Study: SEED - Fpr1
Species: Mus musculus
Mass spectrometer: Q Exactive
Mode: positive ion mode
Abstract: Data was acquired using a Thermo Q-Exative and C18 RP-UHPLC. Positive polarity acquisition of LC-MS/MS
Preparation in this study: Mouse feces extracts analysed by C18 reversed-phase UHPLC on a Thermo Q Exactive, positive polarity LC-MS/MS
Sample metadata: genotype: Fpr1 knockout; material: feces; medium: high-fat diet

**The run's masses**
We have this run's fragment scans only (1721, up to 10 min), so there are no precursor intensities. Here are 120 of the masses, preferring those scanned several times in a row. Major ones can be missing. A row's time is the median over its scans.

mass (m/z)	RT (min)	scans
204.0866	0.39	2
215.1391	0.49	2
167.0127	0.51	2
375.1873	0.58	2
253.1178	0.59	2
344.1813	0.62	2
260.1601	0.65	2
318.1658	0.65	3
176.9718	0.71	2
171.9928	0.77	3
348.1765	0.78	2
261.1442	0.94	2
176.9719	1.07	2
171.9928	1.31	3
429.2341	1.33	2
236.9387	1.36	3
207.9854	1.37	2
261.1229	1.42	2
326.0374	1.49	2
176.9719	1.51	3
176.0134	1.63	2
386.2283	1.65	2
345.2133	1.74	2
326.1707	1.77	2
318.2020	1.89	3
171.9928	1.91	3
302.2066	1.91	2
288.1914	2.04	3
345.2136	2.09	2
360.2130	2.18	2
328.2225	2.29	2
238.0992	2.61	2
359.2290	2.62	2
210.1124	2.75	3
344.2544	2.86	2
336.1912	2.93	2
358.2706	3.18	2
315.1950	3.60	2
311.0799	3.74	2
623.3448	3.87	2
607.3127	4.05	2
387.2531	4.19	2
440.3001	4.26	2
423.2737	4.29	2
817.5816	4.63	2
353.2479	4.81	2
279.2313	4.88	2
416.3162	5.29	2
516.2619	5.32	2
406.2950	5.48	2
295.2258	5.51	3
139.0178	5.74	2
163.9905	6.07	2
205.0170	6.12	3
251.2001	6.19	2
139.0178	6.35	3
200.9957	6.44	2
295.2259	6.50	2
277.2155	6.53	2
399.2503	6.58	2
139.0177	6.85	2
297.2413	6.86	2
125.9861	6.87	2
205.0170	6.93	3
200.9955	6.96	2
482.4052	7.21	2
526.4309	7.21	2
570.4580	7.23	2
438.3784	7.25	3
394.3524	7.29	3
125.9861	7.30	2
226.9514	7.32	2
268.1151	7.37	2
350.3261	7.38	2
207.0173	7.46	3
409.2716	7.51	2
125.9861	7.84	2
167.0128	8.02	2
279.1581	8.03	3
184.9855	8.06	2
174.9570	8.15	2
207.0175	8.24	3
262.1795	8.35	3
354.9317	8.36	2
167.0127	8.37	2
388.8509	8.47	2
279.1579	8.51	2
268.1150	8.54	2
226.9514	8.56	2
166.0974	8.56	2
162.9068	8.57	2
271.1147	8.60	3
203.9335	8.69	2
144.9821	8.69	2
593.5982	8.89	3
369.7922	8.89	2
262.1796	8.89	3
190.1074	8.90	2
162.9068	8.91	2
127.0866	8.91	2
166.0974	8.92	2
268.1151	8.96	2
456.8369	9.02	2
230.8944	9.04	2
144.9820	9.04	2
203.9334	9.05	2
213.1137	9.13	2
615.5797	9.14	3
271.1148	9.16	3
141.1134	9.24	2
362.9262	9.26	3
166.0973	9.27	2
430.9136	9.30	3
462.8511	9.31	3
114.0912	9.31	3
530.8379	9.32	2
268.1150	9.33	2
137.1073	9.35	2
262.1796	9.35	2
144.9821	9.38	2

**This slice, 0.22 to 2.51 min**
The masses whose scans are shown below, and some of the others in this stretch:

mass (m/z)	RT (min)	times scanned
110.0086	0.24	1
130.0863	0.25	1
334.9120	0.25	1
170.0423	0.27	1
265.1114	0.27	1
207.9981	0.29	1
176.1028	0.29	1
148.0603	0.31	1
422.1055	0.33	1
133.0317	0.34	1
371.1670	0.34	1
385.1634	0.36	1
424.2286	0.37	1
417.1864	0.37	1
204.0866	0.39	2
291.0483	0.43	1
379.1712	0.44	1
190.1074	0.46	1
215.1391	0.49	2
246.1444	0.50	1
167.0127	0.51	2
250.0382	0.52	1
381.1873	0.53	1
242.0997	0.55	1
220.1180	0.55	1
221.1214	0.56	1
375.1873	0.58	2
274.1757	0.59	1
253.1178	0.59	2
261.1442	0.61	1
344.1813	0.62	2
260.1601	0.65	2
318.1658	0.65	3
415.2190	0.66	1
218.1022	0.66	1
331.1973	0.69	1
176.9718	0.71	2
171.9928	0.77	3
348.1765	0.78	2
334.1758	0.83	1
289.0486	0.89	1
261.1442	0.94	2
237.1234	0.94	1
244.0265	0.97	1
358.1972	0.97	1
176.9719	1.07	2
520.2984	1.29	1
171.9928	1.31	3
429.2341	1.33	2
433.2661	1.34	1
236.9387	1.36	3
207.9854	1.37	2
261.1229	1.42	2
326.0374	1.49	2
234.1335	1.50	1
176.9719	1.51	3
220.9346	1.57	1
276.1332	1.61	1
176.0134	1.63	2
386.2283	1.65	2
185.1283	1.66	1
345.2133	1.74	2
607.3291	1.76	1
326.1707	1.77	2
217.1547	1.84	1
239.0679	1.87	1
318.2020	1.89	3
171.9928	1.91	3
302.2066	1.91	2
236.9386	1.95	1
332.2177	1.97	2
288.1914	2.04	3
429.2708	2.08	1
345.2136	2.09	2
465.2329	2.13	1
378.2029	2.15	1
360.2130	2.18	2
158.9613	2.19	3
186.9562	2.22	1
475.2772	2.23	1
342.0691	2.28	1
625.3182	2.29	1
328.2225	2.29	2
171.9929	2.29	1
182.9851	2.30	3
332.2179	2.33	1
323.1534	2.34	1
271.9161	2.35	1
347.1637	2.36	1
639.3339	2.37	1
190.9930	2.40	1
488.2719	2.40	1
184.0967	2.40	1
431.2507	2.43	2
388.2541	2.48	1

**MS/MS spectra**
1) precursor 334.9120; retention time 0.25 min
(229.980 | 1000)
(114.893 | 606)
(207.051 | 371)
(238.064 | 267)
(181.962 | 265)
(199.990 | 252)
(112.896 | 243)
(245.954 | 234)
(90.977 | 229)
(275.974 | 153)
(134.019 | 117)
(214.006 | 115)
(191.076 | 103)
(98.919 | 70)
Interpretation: No formula scored well. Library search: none.

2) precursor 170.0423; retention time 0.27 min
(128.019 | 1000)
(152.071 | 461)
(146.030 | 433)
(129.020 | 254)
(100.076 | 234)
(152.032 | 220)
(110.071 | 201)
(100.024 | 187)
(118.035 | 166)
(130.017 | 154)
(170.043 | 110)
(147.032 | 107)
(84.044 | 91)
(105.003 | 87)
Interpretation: The ion is C5H9NNaO4+. This ion alone may not settle the call. Some main peaks are unassigned, so the spectrum may be mixed.

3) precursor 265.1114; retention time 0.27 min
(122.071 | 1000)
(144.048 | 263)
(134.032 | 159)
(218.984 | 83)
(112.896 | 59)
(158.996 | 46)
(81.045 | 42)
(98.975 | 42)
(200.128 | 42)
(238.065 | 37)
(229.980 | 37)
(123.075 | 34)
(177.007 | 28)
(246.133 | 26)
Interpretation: The ion is C12H17N4OS+. A better scan would help confirm this. Confidence 0.98.
Annotated peaks:
m/z 81.045 C4H5N2+
m/z 122.071 C6H8N3+
m/z 144.048 C6H10NOS+

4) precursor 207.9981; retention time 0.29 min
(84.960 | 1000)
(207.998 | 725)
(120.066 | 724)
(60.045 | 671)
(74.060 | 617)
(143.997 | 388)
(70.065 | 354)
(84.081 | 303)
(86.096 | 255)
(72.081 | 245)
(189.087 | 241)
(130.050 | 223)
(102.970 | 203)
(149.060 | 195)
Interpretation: No formula scored well. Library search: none.

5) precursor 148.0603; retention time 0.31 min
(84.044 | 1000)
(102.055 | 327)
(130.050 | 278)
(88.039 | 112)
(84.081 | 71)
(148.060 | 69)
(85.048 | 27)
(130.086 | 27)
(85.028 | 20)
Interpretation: Level 2: glutamic acid | C5H9NO4 | [M+H]+ | NC(CCC(=O)O)C(=O)O.
Annotated peaks:
m/z 84.044 C4H6NO+
m/z 85.028 C4H5O2+
m/z 102.055 C4H8NO2+
m/z 130.050 C5H8NO3+
m/z 148.060 precursor

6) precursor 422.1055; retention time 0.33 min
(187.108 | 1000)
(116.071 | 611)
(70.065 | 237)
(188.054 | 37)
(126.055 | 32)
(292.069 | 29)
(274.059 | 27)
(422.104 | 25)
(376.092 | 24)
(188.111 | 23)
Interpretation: Low-mass fragments fit 116.071 C5H10NO2+, 70.065 C4H8N+. No formula scored well. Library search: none.

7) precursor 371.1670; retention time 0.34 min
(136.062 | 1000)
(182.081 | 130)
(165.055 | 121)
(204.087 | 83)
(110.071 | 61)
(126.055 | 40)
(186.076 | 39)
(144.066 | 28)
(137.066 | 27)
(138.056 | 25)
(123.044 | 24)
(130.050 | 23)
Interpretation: Low-mass fragments fit 136.062 C5H6N5+, 110.071 C5H8N3+. Formula candidates: C14H23N6O6+ 0.30. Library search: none.

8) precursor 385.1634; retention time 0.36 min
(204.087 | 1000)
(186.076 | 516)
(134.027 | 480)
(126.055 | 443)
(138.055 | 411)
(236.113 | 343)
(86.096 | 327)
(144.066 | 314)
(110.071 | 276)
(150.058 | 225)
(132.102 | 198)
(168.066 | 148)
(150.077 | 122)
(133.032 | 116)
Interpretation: Low-mass fragments fit 168.066 C8H10NO3+, 150.077 C6H8N5+, 144.066 C6H10NO3+, 138.055 C7H8NO2+, 132.102 C6H14NO2+, 126.055 C6H8NO2+, 110.071 C5H8N3+, 86.096 C5H12N+. Formula candidates: C14H29N2O8S+ 0.09. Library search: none.

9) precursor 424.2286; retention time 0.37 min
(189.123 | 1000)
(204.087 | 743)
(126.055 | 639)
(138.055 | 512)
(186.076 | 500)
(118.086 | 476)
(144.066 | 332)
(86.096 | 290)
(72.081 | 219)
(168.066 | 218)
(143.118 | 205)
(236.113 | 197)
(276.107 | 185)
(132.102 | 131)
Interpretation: Best ion formula, uncertain: C17H34N3O9+. Confidence 0.55.
Annotated peaks:
m/z 72.081 C4H10N+
m/z 86.096 C5H12N+
m/z 118.086 C5H12NO2+
m/z 126.055 C6H8NO2+
m/z 132.102 C6H14NO2+
m/z 138.055 C7H8NO2+
m/z 143.118 C7H15N2O+
m/z 144.066 C6H10NO3+
m/z 168.066 C8H10NO3+
m/z 186.076 C8H12NO4+
m/z 189.123 C8H17N2O3+
m/z 204.087 C8H14NO5+
m/z 236.113 C9H18NO6+
m/z 276.107 C11H18NO7+

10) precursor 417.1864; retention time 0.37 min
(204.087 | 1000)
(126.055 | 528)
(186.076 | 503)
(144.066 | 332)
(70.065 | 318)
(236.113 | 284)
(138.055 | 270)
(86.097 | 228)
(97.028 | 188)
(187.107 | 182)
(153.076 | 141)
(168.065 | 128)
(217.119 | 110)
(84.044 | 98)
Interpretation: Formula candidates: C18H29N2O9+ 0.69. Under C18H29N2O9+: assigned ions: 236.113 C9H18NO6+, 217.119 C9H17N2O4+, 204.087 C8H14NO5+, 187.107 C8H15N2O3+, 186.076 C8H12NO4+, 168.065 C8H10NO3+, 153.076 C5H13O5+, 144.066 C6H10NO3+, 138.055 C7H8NO2+, 126.055 C6H8NO2+, 97.028 C5H5O2+, 86.097 C5H12N+, 84.044 C4H6NO+, 70.065 C4H8N+. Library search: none.

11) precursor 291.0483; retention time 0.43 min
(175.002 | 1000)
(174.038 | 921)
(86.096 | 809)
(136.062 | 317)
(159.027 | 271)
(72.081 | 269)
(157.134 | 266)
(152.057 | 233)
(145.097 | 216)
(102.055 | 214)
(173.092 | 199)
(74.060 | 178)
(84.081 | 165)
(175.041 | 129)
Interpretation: Low-mass fragments fit 136.062 C5H6N5+, 102.055 C4H8NO2+, 86.096 C5H12N+, 84.081 C5H10N+, 74.060 C3H8NO+, 72.081 C4H10N+. No formula scored well. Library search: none.

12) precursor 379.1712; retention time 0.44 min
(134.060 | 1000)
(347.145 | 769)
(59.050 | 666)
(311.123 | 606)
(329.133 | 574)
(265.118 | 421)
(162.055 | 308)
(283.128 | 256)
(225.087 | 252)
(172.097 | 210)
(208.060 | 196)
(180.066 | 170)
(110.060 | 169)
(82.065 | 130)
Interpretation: Best ion formula, uncertain: C15H27N2O9+. Confidence 0.78.
Annotated peaks:
m/z 59.050 C3H7O+
m/z 82.065 C5H8N+
m/z 110.060 C6H8NO+
m/z 134.060 C8H8NO+
m/z 162.055 C9H8NO2+
m/z 172.097 C8H14NO3+
m/z 180.066 C9H10NO3+
m/z 208.060 C10H10NO4+
m/z 265.118 C13H17N2O4+
m/z 283.128 C13H19N2O5+
m/z 311.123 C14H19N2O6+
m/z 329.133 C14H21N2O7+
m/z 347.145 C14H23N2O8+

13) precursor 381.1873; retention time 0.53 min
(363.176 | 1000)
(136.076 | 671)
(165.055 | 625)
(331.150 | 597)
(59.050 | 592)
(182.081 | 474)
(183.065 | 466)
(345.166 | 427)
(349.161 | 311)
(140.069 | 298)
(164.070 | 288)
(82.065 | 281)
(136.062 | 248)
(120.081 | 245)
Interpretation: Losses from the precursor: H2O to 363.176, CH4O to 349.161, 2 H2O to 345.166. Low-mass fragments fit 136.076 C8H10NO+, 136.062 C5H6N5+, 120.081 C8H10N+, 82.065 C5H8N+, 59.050 C3H7O+. Formula candidates: C16H33N2O4S2+ 0.08. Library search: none.

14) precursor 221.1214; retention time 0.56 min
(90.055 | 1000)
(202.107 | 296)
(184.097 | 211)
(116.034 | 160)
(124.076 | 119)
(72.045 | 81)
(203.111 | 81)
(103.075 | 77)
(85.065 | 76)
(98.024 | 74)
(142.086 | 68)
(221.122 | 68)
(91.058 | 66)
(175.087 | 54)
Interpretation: Likely pantothenic acid, CC(C)(CO)C(O)C(=O)NCCC(=O)O (C9H17NO5, [M+H]+). The selected precursor is its M+1 isotope peak. Confidence 0.81.

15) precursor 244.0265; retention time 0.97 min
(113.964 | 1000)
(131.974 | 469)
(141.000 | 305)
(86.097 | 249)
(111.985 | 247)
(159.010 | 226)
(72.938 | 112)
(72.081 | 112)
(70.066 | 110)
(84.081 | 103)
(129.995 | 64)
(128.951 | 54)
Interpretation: Reads as inorganic or metal-containing ion. Confidence 0.80.

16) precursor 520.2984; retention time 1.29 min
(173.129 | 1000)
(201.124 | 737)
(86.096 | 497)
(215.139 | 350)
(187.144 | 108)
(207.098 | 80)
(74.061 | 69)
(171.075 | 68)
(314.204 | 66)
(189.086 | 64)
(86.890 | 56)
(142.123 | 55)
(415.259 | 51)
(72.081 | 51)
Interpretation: Likely formula C22H41N5O9 ([M+H]+, ion C22H42N5O9+). Confidence 0.80.
Annotated peaks:
m/z 72.081 C4H10N+
m/z 74.061 C3H8NO+
m/z 86.096 C5H12N+
m/z 142.123 C8H16NO+
m/z 173.129 C8H17N2O2+
m/z 187.144 C9H19N2O2+
m/z 189.086 C7H13N2O4+
m/z 201.124 C9H17N2O3+
m/z 207.098 C7H15N2O5+
m/z 215.139 C10H19N2O3+
m/z 314.204 C10H28N5O6+

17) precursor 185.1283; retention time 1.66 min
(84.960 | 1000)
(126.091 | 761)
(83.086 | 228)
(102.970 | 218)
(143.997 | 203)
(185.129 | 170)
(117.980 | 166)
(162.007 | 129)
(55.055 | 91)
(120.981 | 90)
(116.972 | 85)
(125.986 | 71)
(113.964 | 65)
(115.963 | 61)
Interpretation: The ion is C9H17N2O2+. This ion alone may not settle the call. Some main peaks are unassigned, so the spectrum may be mixed.

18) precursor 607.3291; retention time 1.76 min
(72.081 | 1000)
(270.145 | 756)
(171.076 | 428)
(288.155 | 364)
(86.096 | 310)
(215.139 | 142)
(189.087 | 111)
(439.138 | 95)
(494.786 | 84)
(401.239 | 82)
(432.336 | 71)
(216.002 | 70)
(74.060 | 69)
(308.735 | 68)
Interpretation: Likely formula C25H46N6O11 ([M+H]+, ion C25H47N6O11+). Confidence 0.89.
Annotated peaks:
m/z 72.081 C4H10N+
m/z 74.060 C3H8NO+
m/z 86.096 C5H12N+
m/z 171.076 C7H11N2O3+
m/z 189.087 C7H13N2O4+
m/z 215.139 C10H19N2O3+
m/z 270.145 C12H20N3O4+
m/z 288.155 C12H22N3O5+

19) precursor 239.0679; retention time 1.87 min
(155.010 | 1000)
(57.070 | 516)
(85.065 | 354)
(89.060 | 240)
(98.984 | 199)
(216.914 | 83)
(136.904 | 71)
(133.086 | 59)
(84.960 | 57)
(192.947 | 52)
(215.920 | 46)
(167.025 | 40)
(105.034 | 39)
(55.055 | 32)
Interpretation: Formula candidates: C8H16O6P+ 0.74; C13H12NaO3+ 0.10. The first would be C8H15O6P as [M+H]+. Under C8H16O6P+: fragments: 155.010 C3H8O5P+, 133.086 C6H13O3+, 98.984 H4O4P+, 89.060 C4H9O2+, 85.065 C5H9O+, 57.070 C4H9+. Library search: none.

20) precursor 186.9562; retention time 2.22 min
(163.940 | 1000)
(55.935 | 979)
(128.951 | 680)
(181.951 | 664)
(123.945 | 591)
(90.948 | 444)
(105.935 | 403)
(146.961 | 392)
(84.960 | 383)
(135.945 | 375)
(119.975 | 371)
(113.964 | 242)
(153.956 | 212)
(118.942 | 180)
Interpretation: Reads as inorganic or metal-containing ion. Confidence 0.80.

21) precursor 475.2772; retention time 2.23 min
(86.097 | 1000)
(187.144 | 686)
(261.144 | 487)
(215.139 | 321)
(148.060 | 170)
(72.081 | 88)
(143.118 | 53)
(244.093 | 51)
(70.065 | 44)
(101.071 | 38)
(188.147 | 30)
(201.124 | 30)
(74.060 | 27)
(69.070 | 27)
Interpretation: Best ion formula, uncertain: C21H39N4O8+. Confidence 0.90.
Annotated peaks:
m/z 70.065 C4H8N+
m/z 72.081 C4H10N+
m/z 86.097 C5H12N+
m/z 143.118 C7H15N2O+
m/z 148.060 C5H10NO4+
m/z 187.144 C9H19N2O2+
m/z 215.139 C10H19N2O3+
m/z 244.093 C9H14N3O5+
m/z 261.144 C11H21N2O5+

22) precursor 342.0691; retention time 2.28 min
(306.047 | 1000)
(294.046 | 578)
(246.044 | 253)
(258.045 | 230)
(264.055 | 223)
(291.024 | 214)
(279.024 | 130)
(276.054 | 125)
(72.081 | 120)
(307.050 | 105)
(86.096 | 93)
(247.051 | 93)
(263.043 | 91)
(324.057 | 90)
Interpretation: Losses from the precursor: 2 H2O to 306.047. Low-mass fragments fit 86.096 C5H12N+, 72.081 C4H10N+. No formula scored well. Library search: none.

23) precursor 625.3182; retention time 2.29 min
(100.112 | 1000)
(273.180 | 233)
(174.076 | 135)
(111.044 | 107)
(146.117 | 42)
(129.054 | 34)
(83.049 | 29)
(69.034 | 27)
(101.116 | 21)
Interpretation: Low-mass fragments fit 111.044 C6H7O2+, 100.112 C6H14N+. Formula candidates: C27H49N2O14+ 0.29. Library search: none.

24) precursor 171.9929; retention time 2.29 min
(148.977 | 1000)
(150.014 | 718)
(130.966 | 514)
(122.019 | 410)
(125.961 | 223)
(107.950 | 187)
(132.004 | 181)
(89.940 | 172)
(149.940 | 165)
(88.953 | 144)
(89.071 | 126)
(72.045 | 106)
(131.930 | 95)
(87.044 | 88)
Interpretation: Reads as inorganic or metal-containing ion. Confidence 0.80.

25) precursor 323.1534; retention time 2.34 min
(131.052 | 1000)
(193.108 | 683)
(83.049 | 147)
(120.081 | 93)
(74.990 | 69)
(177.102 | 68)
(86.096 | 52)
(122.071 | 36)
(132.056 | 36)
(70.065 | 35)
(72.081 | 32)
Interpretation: Formula candidates: C15H23N4O2S+ 0.56. The first would be C15H22N4O2S as [M+H]+. Under C15H23N4O2S+: peaks explained: 193.108 C9H13N4O+, 177.102 C10H13N2O+, 131.052 C6H11OS+, 120.081 C8H10N+, 86.096 C5H12N+, 83.049 C5H7O+, 74.990 C2H3OS+. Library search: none.

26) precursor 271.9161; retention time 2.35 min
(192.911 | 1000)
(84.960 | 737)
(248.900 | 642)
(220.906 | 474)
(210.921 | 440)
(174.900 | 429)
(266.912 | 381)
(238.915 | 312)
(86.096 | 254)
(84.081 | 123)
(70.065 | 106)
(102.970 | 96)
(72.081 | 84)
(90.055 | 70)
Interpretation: Reads as inorganic or metal-containing ion. Confidence 0.80.

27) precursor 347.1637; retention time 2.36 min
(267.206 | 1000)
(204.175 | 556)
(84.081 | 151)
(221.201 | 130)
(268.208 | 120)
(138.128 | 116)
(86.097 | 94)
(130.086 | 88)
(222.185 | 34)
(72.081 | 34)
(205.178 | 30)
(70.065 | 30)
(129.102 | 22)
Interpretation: Losses from the precursor: SO3 to 267.206. Formula candidates: C15H27N2O5S+ 0.50. The first would be C15H26N2O5S as [M+H]+. Under C15H27N2O5S+: assigned product ions: 267.206 C15H27N2O2+, 221.201 C14H25N2+, 204.175 C14H22N+, 138.128 C9H16N+, 130.086 C6H12NO2+, 86.097 C5H12N+, 84.081 C5H10N+. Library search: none.

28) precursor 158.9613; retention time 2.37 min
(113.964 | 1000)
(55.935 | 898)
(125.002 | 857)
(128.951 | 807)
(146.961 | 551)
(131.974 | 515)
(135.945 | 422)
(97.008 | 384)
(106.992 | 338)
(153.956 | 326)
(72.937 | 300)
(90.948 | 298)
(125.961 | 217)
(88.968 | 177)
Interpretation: Reads as salt cluster ion. Confidence 0.80.

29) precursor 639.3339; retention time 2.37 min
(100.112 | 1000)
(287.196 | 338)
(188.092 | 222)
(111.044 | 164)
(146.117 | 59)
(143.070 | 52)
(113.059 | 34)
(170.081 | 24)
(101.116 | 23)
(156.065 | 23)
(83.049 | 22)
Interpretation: Low-mass fragments fit 146.117 C7H16NO2+, 143.070 C7H11O3+, 111.044 C6H7O2+, 100.112 C6H14N+. Formula candidates: C28H51N2O14+ 0.15. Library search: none.

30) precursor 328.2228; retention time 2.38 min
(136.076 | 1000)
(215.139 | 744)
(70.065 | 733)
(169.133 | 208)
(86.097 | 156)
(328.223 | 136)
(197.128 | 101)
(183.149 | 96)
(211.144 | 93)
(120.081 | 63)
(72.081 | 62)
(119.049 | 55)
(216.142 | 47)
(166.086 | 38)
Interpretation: Tentatively Ile-Pro-Val, CCC(C)C(N)C(=O)N1CCCC1C(=O)NC(C(=O)O)C(C)C or a related isomer (C16H29N3O4, [M+H]+). Confidence 0.52.
Annotated peaks:
m/z 70.065 C4H8N+
m/z 72.081 C4H10N+
m/z 86.097 C5H12N+
m/z 119.049 C8H7O+
m/z 120.081 C8H10N+
m/z 136.076 C8H10NO+
m/z 169.133 C9H17N2O+
m/z 183.149 C10H19N2O+
m/z 197.128 C10H17N2O2+
m/z 211.144 C11H19N2O2+
m/z 215.139 C10H19N2O3+
m/z 328.223 precursor

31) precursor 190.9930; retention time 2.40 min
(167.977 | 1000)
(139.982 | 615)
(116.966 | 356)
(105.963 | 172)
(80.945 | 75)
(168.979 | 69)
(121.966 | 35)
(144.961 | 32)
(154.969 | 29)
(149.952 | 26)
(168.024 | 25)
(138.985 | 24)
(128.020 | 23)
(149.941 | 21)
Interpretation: Reads as inorganic or metal-containing ion. Confidence 0.80.

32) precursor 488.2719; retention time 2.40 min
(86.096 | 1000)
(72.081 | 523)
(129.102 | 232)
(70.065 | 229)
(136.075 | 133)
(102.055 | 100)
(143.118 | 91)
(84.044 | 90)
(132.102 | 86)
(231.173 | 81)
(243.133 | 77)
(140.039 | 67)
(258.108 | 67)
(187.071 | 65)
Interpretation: Best ion formula, uncertain: C21H38N5O8+. Confidence 0.66.
Annotated peaks:
m/z 70.065 C4H8N+
m/z 72.081 C4H10N+
m/z 84.044 C4H6NO+
m/z 86.096 C5H12N+
m/z 102.055 C4H8NO2+
m/z 129.102 C6H13N2O+
m/z 132.102 C6H14NO2+
m/z 136.075 C8H10NO+
m/z 143.118 C7H15N2O+
m/z 187.071 C7H11N2O4+
m/z 243.133 C11H19N2O4+
m/z 258.108 C10H16N3O5+

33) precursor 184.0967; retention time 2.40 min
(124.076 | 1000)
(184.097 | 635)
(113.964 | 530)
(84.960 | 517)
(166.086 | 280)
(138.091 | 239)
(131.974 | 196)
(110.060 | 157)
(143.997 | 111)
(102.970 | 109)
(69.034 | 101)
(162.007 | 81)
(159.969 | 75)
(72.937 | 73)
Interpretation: Likely formula C9H13NO3 ([M+H]+, ion C9H14NO3+). A better scan would help confirm this. Confidence 0.85.
Ranked candidates for C9H13NO3 [M+H]+:
CC1(C)OC(=O)C2C(=O)NCCC21: 0.06
O=C(O)CC12CCCN1C(=O)CC2 (in silico): 0.04
none of these: 0.90
Annotated peaks:
m/z 69.034 C4H5O+
m/z 110.060 C6H8NO+
m/z 124.076 C7H10NO+
m/z 138.091 C8H12NO+
m/z 166.086 C9H12NO2+
m/z 184.097 precursor

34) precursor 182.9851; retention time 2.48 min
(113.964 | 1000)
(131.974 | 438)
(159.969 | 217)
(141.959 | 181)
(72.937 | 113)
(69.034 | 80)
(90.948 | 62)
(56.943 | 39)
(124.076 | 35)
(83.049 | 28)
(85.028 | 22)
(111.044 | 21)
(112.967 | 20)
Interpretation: Reads as inorganic or metal-containing ion. Confidence 0.80.

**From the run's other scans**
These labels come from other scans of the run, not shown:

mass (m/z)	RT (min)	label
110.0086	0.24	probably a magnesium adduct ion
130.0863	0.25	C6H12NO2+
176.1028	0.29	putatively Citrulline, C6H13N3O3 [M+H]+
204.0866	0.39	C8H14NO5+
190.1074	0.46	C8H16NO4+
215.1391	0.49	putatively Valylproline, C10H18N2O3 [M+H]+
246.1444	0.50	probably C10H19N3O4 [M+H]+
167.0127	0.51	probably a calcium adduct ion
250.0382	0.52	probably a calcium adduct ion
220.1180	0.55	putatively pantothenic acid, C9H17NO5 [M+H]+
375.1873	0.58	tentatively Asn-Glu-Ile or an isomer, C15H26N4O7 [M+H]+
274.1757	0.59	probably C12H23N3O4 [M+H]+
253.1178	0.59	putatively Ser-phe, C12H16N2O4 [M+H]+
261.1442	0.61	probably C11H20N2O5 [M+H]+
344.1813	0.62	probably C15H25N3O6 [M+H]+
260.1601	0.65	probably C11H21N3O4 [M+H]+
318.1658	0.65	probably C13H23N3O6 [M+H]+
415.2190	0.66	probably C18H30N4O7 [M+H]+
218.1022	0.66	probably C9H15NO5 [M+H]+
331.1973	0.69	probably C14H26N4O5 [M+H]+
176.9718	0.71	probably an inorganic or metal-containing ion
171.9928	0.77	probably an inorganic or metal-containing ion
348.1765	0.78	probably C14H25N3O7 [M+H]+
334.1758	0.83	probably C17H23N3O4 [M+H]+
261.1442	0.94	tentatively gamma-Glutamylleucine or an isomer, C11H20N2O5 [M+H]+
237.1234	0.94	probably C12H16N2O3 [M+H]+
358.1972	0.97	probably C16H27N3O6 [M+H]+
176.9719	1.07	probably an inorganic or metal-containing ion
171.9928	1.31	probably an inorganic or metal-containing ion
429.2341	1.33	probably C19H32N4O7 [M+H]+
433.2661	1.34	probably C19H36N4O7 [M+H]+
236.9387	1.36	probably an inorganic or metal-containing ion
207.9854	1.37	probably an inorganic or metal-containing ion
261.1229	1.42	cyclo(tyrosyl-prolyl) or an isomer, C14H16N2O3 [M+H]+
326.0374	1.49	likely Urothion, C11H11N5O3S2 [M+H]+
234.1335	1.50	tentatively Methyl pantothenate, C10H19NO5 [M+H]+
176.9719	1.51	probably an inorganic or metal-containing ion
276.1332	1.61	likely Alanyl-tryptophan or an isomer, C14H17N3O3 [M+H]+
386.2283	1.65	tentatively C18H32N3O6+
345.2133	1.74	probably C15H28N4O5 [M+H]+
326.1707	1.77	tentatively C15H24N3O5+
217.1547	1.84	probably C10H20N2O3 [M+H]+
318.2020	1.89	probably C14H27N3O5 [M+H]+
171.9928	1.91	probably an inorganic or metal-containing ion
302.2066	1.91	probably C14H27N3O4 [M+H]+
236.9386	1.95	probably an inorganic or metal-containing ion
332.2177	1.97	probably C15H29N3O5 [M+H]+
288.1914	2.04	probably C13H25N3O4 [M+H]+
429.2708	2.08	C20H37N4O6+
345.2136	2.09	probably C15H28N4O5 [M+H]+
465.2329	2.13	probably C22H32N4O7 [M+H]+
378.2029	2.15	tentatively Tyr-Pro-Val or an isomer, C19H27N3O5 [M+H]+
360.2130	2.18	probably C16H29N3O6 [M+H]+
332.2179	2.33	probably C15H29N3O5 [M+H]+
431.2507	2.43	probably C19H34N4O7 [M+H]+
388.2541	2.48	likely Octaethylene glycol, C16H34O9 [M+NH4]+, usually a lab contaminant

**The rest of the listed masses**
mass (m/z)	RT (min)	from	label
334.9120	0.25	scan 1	unknown
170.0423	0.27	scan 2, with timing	probably [M+Na]+ of the molecule that gives 148.0603 (putatively glutamic acid)
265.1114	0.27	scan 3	probably C12H17N4OS+
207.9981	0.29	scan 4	unknown
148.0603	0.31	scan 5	putatively glutamic acid, C5H9NO4 [M+H]+
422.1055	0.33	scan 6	unknown
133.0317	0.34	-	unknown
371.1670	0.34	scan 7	unknown
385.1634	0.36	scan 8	unknown
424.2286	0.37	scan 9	tentatively C17H34N3O9+
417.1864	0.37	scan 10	unknown
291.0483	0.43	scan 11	unknown
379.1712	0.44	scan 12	tentatively C15H27N2O9+
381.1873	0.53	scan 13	unknown
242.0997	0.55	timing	probably [M+Na]+ of the molecule that gives 220.1180 (putatively pantothenic acid)
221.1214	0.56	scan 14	perhaps an isotope peak of C9H18NO5+
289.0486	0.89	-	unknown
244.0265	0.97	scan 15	probably an inorganic or metal-containing ion
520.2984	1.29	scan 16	probably C22H41N5O9 [M+H]+
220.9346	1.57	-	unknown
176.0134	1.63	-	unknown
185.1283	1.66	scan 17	probably C9H17N2O2+ (the spectrum may be mixed)
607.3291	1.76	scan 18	probably C25H46N6O11 [M+H]+
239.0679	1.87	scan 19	unknown
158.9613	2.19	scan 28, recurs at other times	probably a salt cluster ion (perhaps background, or a peak's tail)
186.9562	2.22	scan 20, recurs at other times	probably an inorganic or metal-containing ion (perhaps background, or a peak's tail)
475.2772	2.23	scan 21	tentatively C21H39N4O8+
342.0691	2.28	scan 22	unknown
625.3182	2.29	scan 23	unknown
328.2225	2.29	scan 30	tentatively Ile-Pro-Val or an isomer, C16H29N3O4 [M+H]+
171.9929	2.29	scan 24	probably an inorganic or metal-containing ion
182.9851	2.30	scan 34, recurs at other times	probably an inorganic or metal-containing ion (perhaps background, or a peak's tail)
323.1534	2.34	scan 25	unknown
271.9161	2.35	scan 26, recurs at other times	probably an inorganic or metal-containing ion (perhaps background, or a peak's tail)
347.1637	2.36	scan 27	unknown
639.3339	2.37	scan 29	unknown
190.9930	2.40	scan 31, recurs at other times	probably an inorganic or metal-containing ion (perhaps background, or a peak's tail)
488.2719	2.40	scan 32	tentatively C21H38N5O8+
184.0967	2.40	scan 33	probably C9H13NO3 [M+H]+

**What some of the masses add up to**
- At 0.31 min, 2 masses probably come from one molecule, putatively glutamic acid (C5H9NO4): 148.0603 [M+H]+ and 170.0423 [M+Na]+.
- At 0.55 min, 2 masses probably come from one molecule, putatively pantothenic acid (C9H17NO5): 220.1180 [M+H]+ and 242.0997 [M+Na]+.